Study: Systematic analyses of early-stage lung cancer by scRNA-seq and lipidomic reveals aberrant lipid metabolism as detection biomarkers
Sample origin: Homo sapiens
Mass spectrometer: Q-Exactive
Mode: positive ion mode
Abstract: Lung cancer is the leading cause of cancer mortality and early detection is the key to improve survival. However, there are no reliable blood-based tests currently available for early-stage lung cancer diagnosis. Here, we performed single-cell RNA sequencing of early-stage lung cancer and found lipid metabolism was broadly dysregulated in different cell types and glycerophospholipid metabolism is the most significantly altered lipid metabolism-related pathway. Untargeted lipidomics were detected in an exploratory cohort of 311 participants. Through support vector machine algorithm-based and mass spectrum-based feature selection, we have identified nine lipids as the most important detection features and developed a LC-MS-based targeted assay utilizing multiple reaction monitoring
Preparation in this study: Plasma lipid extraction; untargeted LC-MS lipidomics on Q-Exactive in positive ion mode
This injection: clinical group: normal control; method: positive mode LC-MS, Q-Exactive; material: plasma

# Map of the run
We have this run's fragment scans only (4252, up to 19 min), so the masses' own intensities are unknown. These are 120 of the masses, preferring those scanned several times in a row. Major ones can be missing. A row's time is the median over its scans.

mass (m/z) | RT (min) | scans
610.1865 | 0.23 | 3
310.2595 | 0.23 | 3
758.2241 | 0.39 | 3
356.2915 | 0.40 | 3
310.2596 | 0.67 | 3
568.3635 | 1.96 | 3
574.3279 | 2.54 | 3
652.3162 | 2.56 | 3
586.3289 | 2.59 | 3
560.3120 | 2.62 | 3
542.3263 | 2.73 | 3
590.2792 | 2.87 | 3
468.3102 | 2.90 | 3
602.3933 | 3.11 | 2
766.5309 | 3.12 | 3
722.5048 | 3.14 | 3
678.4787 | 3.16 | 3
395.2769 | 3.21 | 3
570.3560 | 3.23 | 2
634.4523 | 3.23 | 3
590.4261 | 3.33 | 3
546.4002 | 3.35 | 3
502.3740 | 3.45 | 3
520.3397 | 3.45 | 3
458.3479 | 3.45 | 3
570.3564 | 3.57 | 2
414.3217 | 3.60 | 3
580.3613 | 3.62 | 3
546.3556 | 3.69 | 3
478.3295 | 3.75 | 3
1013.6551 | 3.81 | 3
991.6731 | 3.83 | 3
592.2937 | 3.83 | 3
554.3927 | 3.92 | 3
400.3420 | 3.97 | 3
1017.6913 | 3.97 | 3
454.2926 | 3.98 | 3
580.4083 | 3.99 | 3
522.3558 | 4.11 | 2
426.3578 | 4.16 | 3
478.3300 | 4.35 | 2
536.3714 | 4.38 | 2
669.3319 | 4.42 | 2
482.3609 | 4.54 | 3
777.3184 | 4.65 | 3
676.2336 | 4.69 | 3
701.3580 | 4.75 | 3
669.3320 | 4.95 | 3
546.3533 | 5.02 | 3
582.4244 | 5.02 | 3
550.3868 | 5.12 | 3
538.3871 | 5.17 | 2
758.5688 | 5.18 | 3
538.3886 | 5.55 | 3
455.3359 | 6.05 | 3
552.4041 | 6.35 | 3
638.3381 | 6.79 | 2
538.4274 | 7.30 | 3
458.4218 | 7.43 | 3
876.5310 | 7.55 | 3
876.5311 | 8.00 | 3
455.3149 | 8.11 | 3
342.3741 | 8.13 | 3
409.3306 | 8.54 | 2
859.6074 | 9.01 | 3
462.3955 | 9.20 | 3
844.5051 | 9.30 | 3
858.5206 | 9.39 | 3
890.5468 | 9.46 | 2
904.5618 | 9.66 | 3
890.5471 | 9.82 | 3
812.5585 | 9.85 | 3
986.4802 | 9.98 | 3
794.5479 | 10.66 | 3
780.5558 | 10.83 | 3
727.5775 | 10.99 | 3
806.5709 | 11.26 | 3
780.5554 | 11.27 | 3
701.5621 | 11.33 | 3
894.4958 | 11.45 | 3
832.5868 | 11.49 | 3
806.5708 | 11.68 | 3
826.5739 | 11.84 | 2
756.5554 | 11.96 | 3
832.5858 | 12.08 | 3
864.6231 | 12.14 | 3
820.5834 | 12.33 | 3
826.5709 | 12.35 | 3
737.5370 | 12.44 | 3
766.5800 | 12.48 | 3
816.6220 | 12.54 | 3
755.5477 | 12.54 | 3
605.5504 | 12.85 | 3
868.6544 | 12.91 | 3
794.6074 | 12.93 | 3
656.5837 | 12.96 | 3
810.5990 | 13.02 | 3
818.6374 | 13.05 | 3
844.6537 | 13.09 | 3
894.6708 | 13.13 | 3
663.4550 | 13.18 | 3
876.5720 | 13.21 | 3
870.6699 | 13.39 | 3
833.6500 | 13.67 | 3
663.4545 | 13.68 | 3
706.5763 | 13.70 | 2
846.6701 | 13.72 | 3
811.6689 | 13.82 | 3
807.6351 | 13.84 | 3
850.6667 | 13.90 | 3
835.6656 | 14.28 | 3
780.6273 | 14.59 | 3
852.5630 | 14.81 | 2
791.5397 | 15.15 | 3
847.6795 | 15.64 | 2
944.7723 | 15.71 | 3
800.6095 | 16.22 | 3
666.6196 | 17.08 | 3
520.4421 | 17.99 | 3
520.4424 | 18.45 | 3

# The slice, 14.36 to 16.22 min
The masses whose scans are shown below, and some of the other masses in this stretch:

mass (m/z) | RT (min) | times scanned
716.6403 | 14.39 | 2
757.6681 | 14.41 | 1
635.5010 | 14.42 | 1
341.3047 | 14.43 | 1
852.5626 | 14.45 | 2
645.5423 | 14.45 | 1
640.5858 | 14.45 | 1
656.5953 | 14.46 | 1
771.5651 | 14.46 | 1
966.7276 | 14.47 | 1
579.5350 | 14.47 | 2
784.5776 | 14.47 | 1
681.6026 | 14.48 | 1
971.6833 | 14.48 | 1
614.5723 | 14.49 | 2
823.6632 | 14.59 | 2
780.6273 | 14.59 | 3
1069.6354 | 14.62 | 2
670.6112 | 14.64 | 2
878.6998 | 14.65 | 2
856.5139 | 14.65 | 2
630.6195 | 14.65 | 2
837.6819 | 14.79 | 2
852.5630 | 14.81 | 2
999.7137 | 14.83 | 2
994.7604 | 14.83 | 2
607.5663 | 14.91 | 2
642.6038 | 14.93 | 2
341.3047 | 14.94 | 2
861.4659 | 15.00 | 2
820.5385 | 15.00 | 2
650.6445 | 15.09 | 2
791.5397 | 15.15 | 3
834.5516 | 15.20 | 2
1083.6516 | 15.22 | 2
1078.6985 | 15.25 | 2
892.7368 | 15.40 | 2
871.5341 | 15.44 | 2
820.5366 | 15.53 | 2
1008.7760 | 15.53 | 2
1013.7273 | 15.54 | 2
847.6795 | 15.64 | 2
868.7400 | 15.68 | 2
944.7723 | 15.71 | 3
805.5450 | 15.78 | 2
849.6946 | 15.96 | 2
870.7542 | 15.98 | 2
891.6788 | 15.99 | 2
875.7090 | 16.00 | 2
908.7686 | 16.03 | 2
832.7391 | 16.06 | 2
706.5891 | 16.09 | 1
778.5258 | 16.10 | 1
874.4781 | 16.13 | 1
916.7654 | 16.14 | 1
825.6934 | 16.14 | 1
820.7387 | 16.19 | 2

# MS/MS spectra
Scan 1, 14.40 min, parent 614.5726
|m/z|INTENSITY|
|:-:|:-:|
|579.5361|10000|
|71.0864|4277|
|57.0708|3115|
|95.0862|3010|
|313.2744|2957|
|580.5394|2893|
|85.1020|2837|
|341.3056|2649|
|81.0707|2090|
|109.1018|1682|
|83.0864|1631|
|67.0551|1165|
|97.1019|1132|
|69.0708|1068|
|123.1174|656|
diacylglycerol; DG 16:0_18:0; C37H72O5; [M+NH4]+.
Fragment ions:
- m/z 57.0708 C4H9+
- m/z 67.0551 C5H7+
- m/z 69.0708 C5H9+
- m/z 71.0864 C5H11+
- m/z 81.0707 C6H9+
- m/z 83.0864 C6H11+
- m/z 85.1020 C6H13+
- m/z 95.0862 C7H11+
- m/z 97.1019 C7H13+
- m/z 109.1018 C8H13+
- m/z 123.1174 C9H15+
- m/z 313.2744 C19H37O3+
- m/z 341.3056 C21H41O3+
- m/z 579.5361 C37H71O4+ loss of H2O + NH3

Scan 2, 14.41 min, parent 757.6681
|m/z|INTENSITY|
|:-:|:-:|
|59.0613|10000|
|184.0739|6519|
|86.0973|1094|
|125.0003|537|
Small ions: 86.0973 C5H12N+, 59.0613 C2H7N2+.

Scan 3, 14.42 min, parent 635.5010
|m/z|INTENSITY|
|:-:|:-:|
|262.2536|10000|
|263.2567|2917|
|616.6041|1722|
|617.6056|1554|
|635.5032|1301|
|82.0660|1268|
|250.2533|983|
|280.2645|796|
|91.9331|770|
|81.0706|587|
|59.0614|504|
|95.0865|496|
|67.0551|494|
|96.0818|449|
Appears at about the same time as scan 1, and the two masses fit one molecule, C37H72O5, as [M+NH4]+ there and [M+K]+ here. The ion is then C37H72KO5+.

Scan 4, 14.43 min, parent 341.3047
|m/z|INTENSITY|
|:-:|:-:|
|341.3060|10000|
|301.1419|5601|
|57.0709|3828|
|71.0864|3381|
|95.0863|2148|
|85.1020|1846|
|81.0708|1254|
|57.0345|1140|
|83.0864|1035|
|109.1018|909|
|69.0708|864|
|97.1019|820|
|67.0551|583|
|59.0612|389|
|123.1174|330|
Best ion formula, uncertain: C21H41O3+. Possibly formed in the source. (p = 0.79).
Fragment ions:
- m/z 57.0345 C3H5O+
- m/z 57.0709 C4H9+
- m/z 67.0551 C5H7+
- m/z 69.0708 C5H9+
- m/z 71.0864 C5H11+
- m/z 81.0708 C6H9+
- m/z 83.0864 C6H11+
- m/z 85.1020 C6H13+
- m/z 95.0863 C7H11+
- m/z 97.1019 C7H13+
- m/z 109.1018 C8H13+
- m/z 123.1174 C9H15+
- m/z 341.3060 precursor

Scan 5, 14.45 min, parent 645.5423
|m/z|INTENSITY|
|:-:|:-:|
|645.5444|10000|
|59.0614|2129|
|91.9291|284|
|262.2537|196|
Ion formula C39H74NaO5+; adduct and structure open. A better scan would help confirm this.

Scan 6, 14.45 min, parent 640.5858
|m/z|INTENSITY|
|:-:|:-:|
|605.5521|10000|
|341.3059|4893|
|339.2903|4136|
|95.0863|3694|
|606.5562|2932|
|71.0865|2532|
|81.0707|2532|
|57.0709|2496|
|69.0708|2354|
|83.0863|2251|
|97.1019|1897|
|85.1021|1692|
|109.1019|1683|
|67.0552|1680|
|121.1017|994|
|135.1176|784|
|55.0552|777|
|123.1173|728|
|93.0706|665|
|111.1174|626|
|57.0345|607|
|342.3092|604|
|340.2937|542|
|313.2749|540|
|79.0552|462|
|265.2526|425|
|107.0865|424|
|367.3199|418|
diacylglycerol; DG 18:0_18:1; C39H74O5; [M+NH4]+.
Fragment ions:
- m/z 55.0552 C4H7+
- m/z 57.0345 C3H5O+
- m/z 57.0709 C4H9+
- m/z 67.0552 C5H7+
- m/z 69.0708 C5H9+
- m/z 71.0865 C5H11+
- m/z 79.0552 C6H7+
- m/z 81.0707 C6H9+
- m/z 83.0863 C6H11+
- m/z 85.1021 C6H13+
- m/z 93.0706 C7H9+
- m/z 95.0863 C7H11+
- m/z 97.1019 C7H13+
- m/z 107.0865 C8H11+
- m/z 109.1019 C8H13+
- m/z 111.1174 C8H15+
- m/z 121.1017 C9H13+
- m/z 123.1173 C9H15+
- m/z 135.1176 C10H15+
- m/z 265.2526 C18H33O+
- m/z 313.2749 C19H37O3+
- m/z 339.2903 C21H39O3+
- m/z 341.3059 C21H41O3+
- m/z 605.5521 C39H73O4+ loss of H2O + NH3

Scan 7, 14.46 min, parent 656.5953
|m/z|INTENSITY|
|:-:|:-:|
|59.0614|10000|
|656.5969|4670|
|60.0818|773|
Best ion formula, uncertain: C41H79NNaO3+. This ion alone may not settle the call. Much of the strong signal is not assigned to this ion.

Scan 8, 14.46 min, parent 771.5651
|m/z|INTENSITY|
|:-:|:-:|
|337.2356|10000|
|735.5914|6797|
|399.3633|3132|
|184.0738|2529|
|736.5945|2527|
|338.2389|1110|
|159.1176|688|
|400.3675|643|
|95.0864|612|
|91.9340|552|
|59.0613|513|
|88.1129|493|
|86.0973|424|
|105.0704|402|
Mass differences fit HCl to 735.5914. Small ions: 95.0864 C7H11+, 59.0613 C2H7N2+.

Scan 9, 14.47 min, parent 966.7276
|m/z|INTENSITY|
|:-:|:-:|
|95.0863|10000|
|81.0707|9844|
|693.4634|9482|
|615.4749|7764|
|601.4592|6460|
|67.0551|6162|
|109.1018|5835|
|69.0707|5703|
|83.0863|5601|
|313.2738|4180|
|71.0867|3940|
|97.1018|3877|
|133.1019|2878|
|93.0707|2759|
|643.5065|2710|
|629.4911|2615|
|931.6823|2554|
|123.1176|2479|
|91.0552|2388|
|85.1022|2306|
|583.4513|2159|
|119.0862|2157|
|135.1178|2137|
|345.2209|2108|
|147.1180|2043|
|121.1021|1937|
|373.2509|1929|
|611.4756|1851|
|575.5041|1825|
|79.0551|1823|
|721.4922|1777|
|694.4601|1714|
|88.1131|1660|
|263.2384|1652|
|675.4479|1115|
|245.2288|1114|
Small ions: 147.1180 C11H15+, 135.1178 C10H15+, 133.1019 C10H13+, 123.1176 C9H15+, 121.1021 C9H13+, 119.0862 C9H11+, 109.1018 C8H13+, 97.1018 C7H13+, 95.0863 C7H11+, 93.0707 C7H9+, 91.0552 C7H7+, 88.1131 C5H14N+, 85.1022 C6H13+, 83.0863 C6H11+, 81.0707 C6H9+, 79.0551 C6H7+, 71.0867 C5H11+, 69.0707 C5H9+, 67.0551 C5H7+.

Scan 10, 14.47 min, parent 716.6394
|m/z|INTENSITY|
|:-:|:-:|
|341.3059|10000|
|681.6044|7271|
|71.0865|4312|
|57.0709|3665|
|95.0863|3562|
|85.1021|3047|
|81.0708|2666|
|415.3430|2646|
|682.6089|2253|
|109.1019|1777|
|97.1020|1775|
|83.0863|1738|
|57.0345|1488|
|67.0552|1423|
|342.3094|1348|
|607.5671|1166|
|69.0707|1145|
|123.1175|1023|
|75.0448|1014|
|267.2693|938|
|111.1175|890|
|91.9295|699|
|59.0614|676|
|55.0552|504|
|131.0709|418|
Likely formula C42H82O7 ([M+NH4]+, ion C42H86NO7+). (p = 1.00). Likely class: Glycerolipids.
Ranked candidates for C42H82O7 [M+NH4]+:
- CCCCCCCCCCCCCCCCCC(=O)OCC(O)COCC(O)COC(=O)CCCCCCCCCCCCCCCCC (0.09)
- CCCCCCCCCCCCCCCCCC(=O)OCC(COCC(O)CO)OC(=O)CCCCCCCCCCCCCCCCC (0.07)
- CCCCCCCCCCCCCCCCCC(=O)OCC(O)COCC(CO)OC(=O)CCCCCCCCCCCCCCCCC (0.05)
- CCCCCCCCCCCCCCCCCC(=O)OC(CO)COCC(CO)OC(=O)CCCCCCCCCCCCCCCCC (0.03)
- not listed (0.76)
Fragment ions:
- m/z 55.0552 C4H7+
- m/z 57.0345 C3H5O+
- m/z 57.0709 C4H9+
- m/z 67.0552 C5H7+
- m/z 69.0707 C5H9+
- m/z 71.0865 C5H11+
- m/z 75.0448 C3H7O2+
- m/z 81.0708 C6H9+
- m/z 83.0863 C6H11+
- m/z 85.1021 C6H13+
- m/z 95.0863 C7H11+
- m/z 97.1020 C7H13+
- m/z 109.1019 C8H13+
- m/z 111.1175 C8H15+
- m/z 123.1175 C9H15+
- m/z 131.0709 C6H11O3+
- m/z 267.2693 C18H35O+
- m/z 341.3059 C21H41O3+
- m/z 415.3430 C24H47O5+
- m/z 607.5671 C39H75O4+
- m/z 681.6044 C42H81O6+ loss of H2O + NH3

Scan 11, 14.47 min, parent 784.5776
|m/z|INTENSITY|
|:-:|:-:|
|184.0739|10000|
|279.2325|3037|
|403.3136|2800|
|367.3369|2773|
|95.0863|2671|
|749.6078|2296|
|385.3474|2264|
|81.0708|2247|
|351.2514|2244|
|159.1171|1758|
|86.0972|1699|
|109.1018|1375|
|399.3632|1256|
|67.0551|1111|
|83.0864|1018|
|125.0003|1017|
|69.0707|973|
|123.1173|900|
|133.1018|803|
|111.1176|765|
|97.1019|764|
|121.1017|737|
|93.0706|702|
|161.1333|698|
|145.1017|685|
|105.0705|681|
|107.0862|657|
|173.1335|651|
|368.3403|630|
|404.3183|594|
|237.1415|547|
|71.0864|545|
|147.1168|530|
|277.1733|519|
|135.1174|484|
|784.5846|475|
Small ions: 161.1333 C12H17+, 133.1018 C10H13+, 121.1017 C9H13+, 111.1176 C8H15+, 109.1018 C8H13+, 107.0862 C8H11+, 105.0705 C8H9+, 97.1019 C7H13+, 95.0863 C7H11+, 93.0706 C7H9+, 86.0972 C5H12N+, 83.0864 C6H11+, 81.0708 C6H9+, 71.0864 C5H11+, 69.0707 C5H9+, 67.0551 C5H7+.

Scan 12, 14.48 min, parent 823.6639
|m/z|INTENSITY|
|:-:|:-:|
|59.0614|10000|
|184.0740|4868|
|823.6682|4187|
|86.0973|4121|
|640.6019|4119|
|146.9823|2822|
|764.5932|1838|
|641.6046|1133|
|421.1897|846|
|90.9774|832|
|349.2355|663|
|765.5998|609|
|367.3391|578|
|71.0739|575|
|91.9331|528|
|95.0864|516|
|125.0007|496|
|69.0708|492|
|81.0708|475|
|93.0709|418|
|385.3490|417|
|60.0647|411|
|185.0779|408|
Best ion formula, uncertain: C46H93N2NaO6P+. (p = 0.66).
Fragment ions:
- m/z 59.0614 C2H7N2+
- m/z 69.0708 C5H9+
- m/z 81.0708 C6H9+
- m/z 86.0973 C5H12N+
- m/z 93.0709 C7H9+
- m/z 95.0864 C7H11+
- m/z 764.5932 C43H84NNaO6P+ loss of C3H9N
- m/z 765.5998 C42H83N2NaO6P+ loss of C4H10
- m/z 823.6682 precursor

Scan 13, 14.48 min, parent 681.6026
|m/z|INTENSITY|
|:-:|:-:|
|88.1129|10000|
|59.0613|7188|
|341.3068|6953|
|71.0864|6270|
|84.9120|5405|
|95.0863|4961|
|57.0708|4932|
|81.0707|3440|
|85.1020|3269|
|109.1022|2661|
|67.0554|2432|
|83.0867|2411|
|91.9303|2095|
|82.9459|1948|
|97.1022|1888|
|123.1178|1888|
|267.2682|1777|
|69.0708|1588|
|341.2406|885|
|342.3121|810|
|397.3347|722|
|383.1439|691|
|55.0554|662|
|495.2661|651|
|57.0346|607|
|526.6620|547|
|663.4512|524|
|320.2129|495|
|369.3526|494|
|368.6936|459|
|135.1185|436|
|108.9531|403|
Best ion formula, uncertain: C42H81O6+. A better scan would help confirm this. (p = 0.72).
Fragment ions:
- m/z 55.0554 C4H7+
- m/z 57.0346 C3H5O+
- m/z 57.0708 C4H9+
- m/z 67.0554 C5H7+
- m/z 69.0708 C5H9+
- m/z 71.0864 C5H11+
- m/z 81.0707 C6H9+
- m/z 83.0867 C6H11+
- m/z 85.1020 C6H13+
- m/z 95.0863 C7H11+
- m/z 97.1022 C7H13+
- m/z 109.1022 C8H13+
- m/z 123.1178 C9H15+
- m/z 135.1185 C10H15+
- m/z 267.2682 C18H35O+
- m/z 341.3068 C21H41O3+
- m/z 369.3526 C27H45+
- m/z 397.3347 C24H45O4+

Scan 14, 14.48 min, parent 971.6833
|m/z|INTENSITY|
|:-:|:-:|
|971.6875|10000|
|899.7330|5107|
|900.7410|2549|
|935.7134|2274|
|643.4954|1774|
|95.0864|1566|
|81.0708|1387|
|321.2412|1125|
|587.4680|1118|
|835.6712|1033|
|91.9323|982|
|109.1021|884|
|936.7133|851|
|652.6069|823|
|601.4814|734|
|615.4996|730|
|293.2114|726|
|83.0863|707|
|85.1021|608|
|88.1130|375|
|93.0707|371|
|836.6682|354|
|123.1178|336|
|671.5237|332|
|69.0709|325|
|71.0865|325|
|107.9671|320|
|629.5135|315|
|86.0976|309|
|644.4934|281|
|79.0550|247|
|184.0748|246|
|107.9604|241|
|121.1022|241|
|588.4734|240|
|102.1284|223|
Mass differences fit HCl to 935.7134. Small ions: 123.1178 C9H15+, 109.1021 C8H13+, 95.0864 C7H11+, 93.0707 C7H9+, 88.1130 C5H14N+, 86.0976 C5H12N+, 85.1021 C6H13+, 83.0863 C6H11+, 81.0708 C6H9+, 71.0865 C5H11+, 69.0709 C5H9+.

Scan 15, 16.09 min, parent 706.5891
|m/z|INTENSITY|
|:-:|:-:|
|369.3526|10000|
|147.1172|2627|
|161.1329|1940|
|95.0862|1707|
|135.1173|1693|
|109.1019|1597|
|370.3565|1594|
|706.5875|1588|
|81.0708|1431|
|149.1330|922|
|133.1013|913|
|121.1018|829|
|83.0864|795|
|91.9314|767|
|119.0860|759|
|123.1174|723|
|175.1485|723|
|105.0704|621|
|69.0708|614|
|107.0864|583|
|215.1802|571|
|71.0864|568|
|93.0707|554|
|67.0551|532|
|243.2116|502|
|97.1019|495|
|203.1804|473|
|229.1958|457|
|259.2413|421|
Candidate ion formulas, none certain: C39H80NO9+, score 0.08. Small ions: 123.1174 C9H15+, 121.1018 C9H13+, 119.0860 C9H11+, 109.1019 C8H13+, 107.0864 C8H11+, 105.0704 C8H9+, 95.0862 C7H11+, 93.0707 C7H9+, 83.0864 C6H11+, 81.0708 C6H9+, 71.0864 C5H11+, 69.0708 C5H9+, 67.0551 C5H7+.

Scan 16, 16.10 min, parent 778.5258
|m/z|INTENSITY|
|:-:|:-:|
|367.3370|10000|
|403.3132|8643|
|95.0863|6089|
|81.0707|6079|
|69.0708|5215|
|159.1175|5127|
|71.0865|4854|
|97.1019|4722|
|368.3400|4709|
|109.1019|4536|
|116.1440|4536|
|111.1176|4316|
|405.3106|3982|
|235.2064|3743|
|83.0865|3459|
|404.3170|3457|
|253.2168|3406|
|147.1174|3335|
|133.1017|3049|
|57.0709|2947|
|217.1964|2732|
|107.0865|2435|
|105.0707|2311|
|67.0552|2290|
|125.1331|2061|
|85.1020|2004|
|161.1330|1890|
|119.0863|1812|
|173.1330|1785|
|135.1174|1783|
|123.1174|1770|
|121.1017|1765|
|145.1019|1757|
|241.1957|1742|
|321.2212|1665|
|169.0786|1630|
Small ions: 145.1019 C11H13+, 125.1331 C9H17+, 123.1174 C9H15+, 121.1017 C9H13+, 119.0863 C9H11+, 116.1440 C7H18N+, 111.1176 C8H15+, 109.1019 C8H13+, 107.0865 C8H11+, 105.0707 C8H9+, 97.1019 C7H13+, 95.0863 C7H11+, 85.1020 C6H13+, 83.0865 C6H11+, 81.0707 C6H9+, 71.0865 C5H11+, 69.0708 C5H9+, 67.0552 C5H7+, 57.0709 C4H9+.

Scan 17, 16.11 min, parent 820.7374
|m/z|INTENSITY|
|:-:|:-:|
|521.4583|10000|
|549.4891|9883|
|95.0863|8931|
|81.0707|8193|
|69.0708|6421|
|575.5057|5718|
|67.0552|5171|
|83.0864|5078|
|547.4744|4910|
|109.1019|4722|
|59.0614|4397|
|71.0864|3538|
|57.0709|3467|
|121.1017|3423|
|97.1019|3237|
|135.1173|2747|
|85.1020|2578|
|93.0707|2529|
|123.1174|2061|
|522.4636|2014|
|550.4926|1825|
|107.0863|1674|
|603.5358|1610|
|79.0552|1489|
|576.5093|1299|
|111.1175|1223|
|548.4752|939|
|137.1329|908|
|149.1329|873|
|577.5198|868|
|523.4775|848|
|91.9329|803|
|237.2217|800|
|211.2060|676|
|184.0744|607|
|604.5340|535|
triacylglycerol; TG 48:2; C51H94O6; [M+NH4]+. Sum composition; the individual chains are not resolved.
Fragment ions:
- m/z 57.0709 C4H9+
- m/z 67.0552 C5H7+
- m/z 69.0708 C5H9+
- m/z 71.0864 C5H11+
- m/z 79.0552 C6H7+
- m/z 81.0707 C6H9+
- m/z 83.0864 C6H11+
- m/z 85.1020 C6H13+
- m/z 93.0707 C7H9+
- m/z 95.0863 C7H11+
- m/z 97.1019 C7H13+
- m/z 107.0863 C8H11+
- m/z 109.1019 C8H13+
- m/z 111.1175 C8H15+
- m/z 121.1017 C9H13+
- m/z 123.1174 C9H15+
- m/z 135.1173 C10H15+
- m/z 137.1329 C10H17+
- m/z 149.1329 C11H17+
- m/z 211.2060 C14H27O+
- m/z 237.2217 C16H29O+
- m/z 521.4583 C33H61O4+
- m/z 523.4775 C33H63O4+
- m/z 547.4744 C35H63O4+
- m/z 549.4891 C35H65O4+
- m/z 575.5057 C37H67O4+
- m/z 577.5198 C37H69O4+
- m/z 603.5358 C39H71O4+
- m/z 604.5340 C38H70NO4+

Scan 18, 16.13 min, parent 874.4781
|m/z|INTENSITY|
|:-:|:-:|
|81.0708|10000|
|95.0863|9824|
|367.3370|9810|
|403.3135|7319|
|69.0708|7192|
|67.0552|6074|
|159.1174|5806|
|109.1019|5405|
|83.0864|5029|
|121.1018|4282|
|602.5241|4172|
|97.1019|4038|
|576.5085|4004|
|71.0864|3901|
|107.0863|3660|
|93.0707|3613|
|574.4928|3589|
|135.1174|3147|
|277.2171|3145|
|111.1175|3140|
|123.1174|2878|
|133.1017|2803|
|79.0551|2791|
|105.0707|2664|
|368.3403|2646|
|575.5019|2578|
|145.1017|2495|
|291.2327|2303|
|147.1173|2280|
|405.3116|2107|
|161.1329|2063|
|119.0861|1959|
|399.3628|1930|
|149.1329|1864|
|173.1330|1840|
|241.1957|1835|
Small ions: 123.1174 C9H15+, 121.1018 C9H13+, 119.0861 C9H11+, 111.1175 C8H15+, 109.1019 C8H13+, 107.0863 C8H11+, 105.0707 C8H9+, 97.1019 C7H13+, 95.0863 C7H11+, 93.0707 C7H9+, 83.0864 C6H11+, 81.0708 C6H9+, 79.0551 C6H7+, 71.0864 C5H11+, 69.0708 C5H9+, 67.0552 C5H7+.

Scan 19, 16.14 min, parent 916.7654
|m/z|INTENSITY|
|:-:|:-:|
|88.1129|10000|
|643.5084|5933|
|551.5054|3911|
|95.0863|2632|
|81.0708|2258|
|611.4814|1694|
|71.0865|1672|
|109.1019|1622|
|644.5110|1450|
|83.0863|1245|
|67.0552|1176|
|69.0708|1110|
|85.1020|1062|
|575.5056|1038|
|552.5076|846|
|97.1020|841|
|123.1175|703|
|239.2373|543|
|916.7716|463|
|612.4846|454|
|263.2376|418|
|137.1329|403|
Small ions: 123.1175 C9H15+, 109.1019 C8H13+, 97.1020 C7H13+, 95.0863 C7H11+, 88.1129 C5H14N+, 85.1020 C6H13+, 83.0863 C6H11+, 81.0708 C6H9+, 71.0865 C5H11+, 69.0708 C5H9+, 67.0552 C5H7+.

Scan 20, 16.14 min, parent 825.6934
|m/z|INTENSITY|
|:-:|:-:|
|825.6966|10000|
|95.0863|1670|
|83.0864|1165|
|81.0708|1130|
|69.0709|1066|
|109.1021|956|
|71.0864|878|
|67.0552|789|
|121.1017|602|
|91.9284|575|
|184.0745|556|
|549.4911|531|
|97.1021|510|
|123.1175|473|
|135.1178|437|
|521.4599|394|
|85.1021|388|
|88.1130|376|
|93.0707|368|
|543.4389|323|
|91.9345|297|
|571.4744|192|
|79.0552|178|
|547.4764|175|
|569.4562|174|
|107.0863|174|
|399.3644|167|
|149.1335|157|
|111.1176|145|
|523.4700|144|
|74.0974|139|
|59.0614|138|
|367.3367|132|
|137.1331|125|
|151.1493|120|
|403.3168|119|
Appears at about the same time as scan 17, and the two masses fit one molecule, C51H94O6, as [M+NH4]+ there and [M+Na]+ here. Going by this scan only: Small ions: 151.1493 C11H19+, 149.1335 C11H17+, 135.1178 C10H15+, 123.1175 C9H15+, 121.1017 C9H13+, 111.1176 C8H15+, 109.1021 C8H13+, 107.0863 C8H11+, 97.1021 C7H13+, 95.0863 C7H11+, 93.0707 C7H9+, 88.1130 C5H14N+, 85.1021 C6H13+, 83.0864 C6H11+, 81.0708 C6H9+, 79.0552 C6H7+, 74.0974 C4H12N+, 71.0864 C5H11+, 69.0709 C5H9+, 67.0552 C5H7+, 59.0614 C2H7N2+.

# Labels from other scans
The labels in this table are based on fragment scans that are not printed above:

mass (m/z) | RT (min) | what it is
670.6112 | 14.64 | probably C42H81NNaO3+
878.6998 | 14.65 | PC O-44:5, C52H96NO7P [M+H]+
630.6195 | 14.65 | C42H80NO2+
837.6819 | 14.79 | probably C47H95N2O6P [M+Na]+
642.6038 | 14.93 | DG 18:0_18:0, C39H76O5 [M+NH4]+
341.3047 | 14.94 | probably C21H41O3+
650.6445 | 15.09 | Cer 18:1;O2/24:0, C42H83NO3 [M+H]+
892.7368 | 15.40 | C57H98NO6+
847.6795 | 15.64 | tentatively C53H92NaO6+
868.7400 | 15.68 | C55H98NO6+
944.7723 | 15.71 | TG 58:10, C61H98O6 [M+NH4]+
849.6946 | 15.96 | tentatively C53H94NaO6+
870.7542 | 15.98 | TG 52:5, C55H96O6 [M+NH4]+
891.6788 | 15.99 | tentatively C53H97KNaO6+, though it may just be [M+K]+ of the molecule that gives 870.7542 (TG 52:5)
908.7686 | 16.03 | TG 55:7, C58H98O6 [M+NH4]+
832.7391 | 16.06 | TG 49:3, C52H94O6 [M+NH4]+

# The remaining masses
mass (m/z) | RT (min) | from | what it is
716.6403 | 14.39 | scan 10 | probably C42H82O7 [M+NH4]+
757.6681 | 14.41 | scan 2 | unlabelled
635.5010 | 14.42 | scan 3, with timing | probably [M+K]+ of the molecule that gives 614.5723 (DG 16:0_18:0)
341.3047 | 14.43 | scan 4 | tentatively C21H41O3+
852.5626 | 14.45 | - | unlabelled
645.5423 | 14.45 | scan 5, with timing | probably [M+Na]+ of the molecule that gives 640.5858 (DG 18:0_18:1)
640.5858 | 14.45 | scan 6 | DG 18:0_18:1, C39H74O5 [M+NH4]+
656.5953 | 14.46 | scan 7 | tentatively C41H79NNaO3+ (the spectrum may be mixed)
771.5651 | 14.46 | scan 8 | unlabelled
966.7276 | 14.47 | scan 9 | unlabelled
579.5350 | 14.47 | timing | probably [M+H-H2O]+ of the molecule that gives 614.5723 (DG 16:0_18:0)
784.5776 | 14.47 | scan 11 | unlabelled
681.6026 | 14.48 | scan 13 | tentatively C42H81O6+
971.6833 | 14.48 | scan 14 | unlabelled
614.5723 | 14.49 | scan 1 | DG 16:0_18:0, C37H72O5 [M+NH4]+
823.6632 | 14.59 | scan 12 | tentatively C46H93N2NaO6P+
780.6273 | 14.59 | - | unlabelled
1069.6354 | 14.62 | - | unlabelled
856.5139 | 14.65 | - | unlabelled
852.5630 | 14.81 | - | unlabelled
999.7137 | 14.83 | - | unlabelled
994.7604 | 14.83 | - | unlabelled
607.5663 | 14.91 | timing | probably [M+H-H2O]+ of the molecule that gives 642.6038 (DG 18:0_18:0)
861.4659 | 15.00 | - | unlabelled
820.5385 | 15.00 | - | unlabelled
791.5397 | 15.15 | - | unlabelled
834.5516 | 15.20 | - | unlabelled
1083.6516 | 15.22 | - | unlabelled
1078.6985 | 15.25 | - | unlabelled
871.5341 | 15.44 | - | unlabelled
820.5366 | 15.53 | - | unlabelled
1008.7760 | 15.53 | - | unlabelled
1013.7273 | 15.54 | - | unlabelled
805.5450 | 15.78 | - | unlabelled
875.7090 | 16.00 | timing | probably [M+Na]+ of the molecule that gives 870.7542 (TG 52:5)
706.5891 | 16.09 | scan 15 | unlabelled
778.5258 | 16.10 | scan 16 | unlabelled
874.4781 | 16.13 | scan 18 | unlabelled
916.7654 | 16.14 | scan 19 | unlabelled
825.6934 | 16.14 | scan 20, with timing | probably [M+Na]+ of the molecule that gives 820.7387 (TG 48:2)
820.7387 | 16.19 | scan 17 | TG 48:2, C51H94O6 [M+NH4]+

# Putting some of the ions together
- At 14.45 min, 2 masses probably come from one molecule, DG 18:0_18:1 (C39H74O5): 640.5858 [M+NH4]+ and 645.5423 [M+Na]+.
- At 14.49 min, 3 masses probably come from one molecule, DG 16:0_18:0 (C37H72O5): 614.5723 [M+NH4]+, 635.5010 [M+K]+ and 579.5350 [M+H-H2O]+.
- At 14.93 min, 2 masses probably come from one molecule, DG 18:0_18:0 (C39H76O5): 642.6038 [M+NH4]+ and 607.5663 [M+H-H2O]+.
- At 15.98 min, 2 masses probably come from one molecule, TG 52:5 (C55H96O6): 870.7542 [M+NH4]+ and 875.7090 [M+Na]+.
- At 16.19 min, 2 masses probably come from one molecule, TG 48:2 (C51H94O6): 820.7387 [M+NH4]+ and 825.6934 [M+Na]+.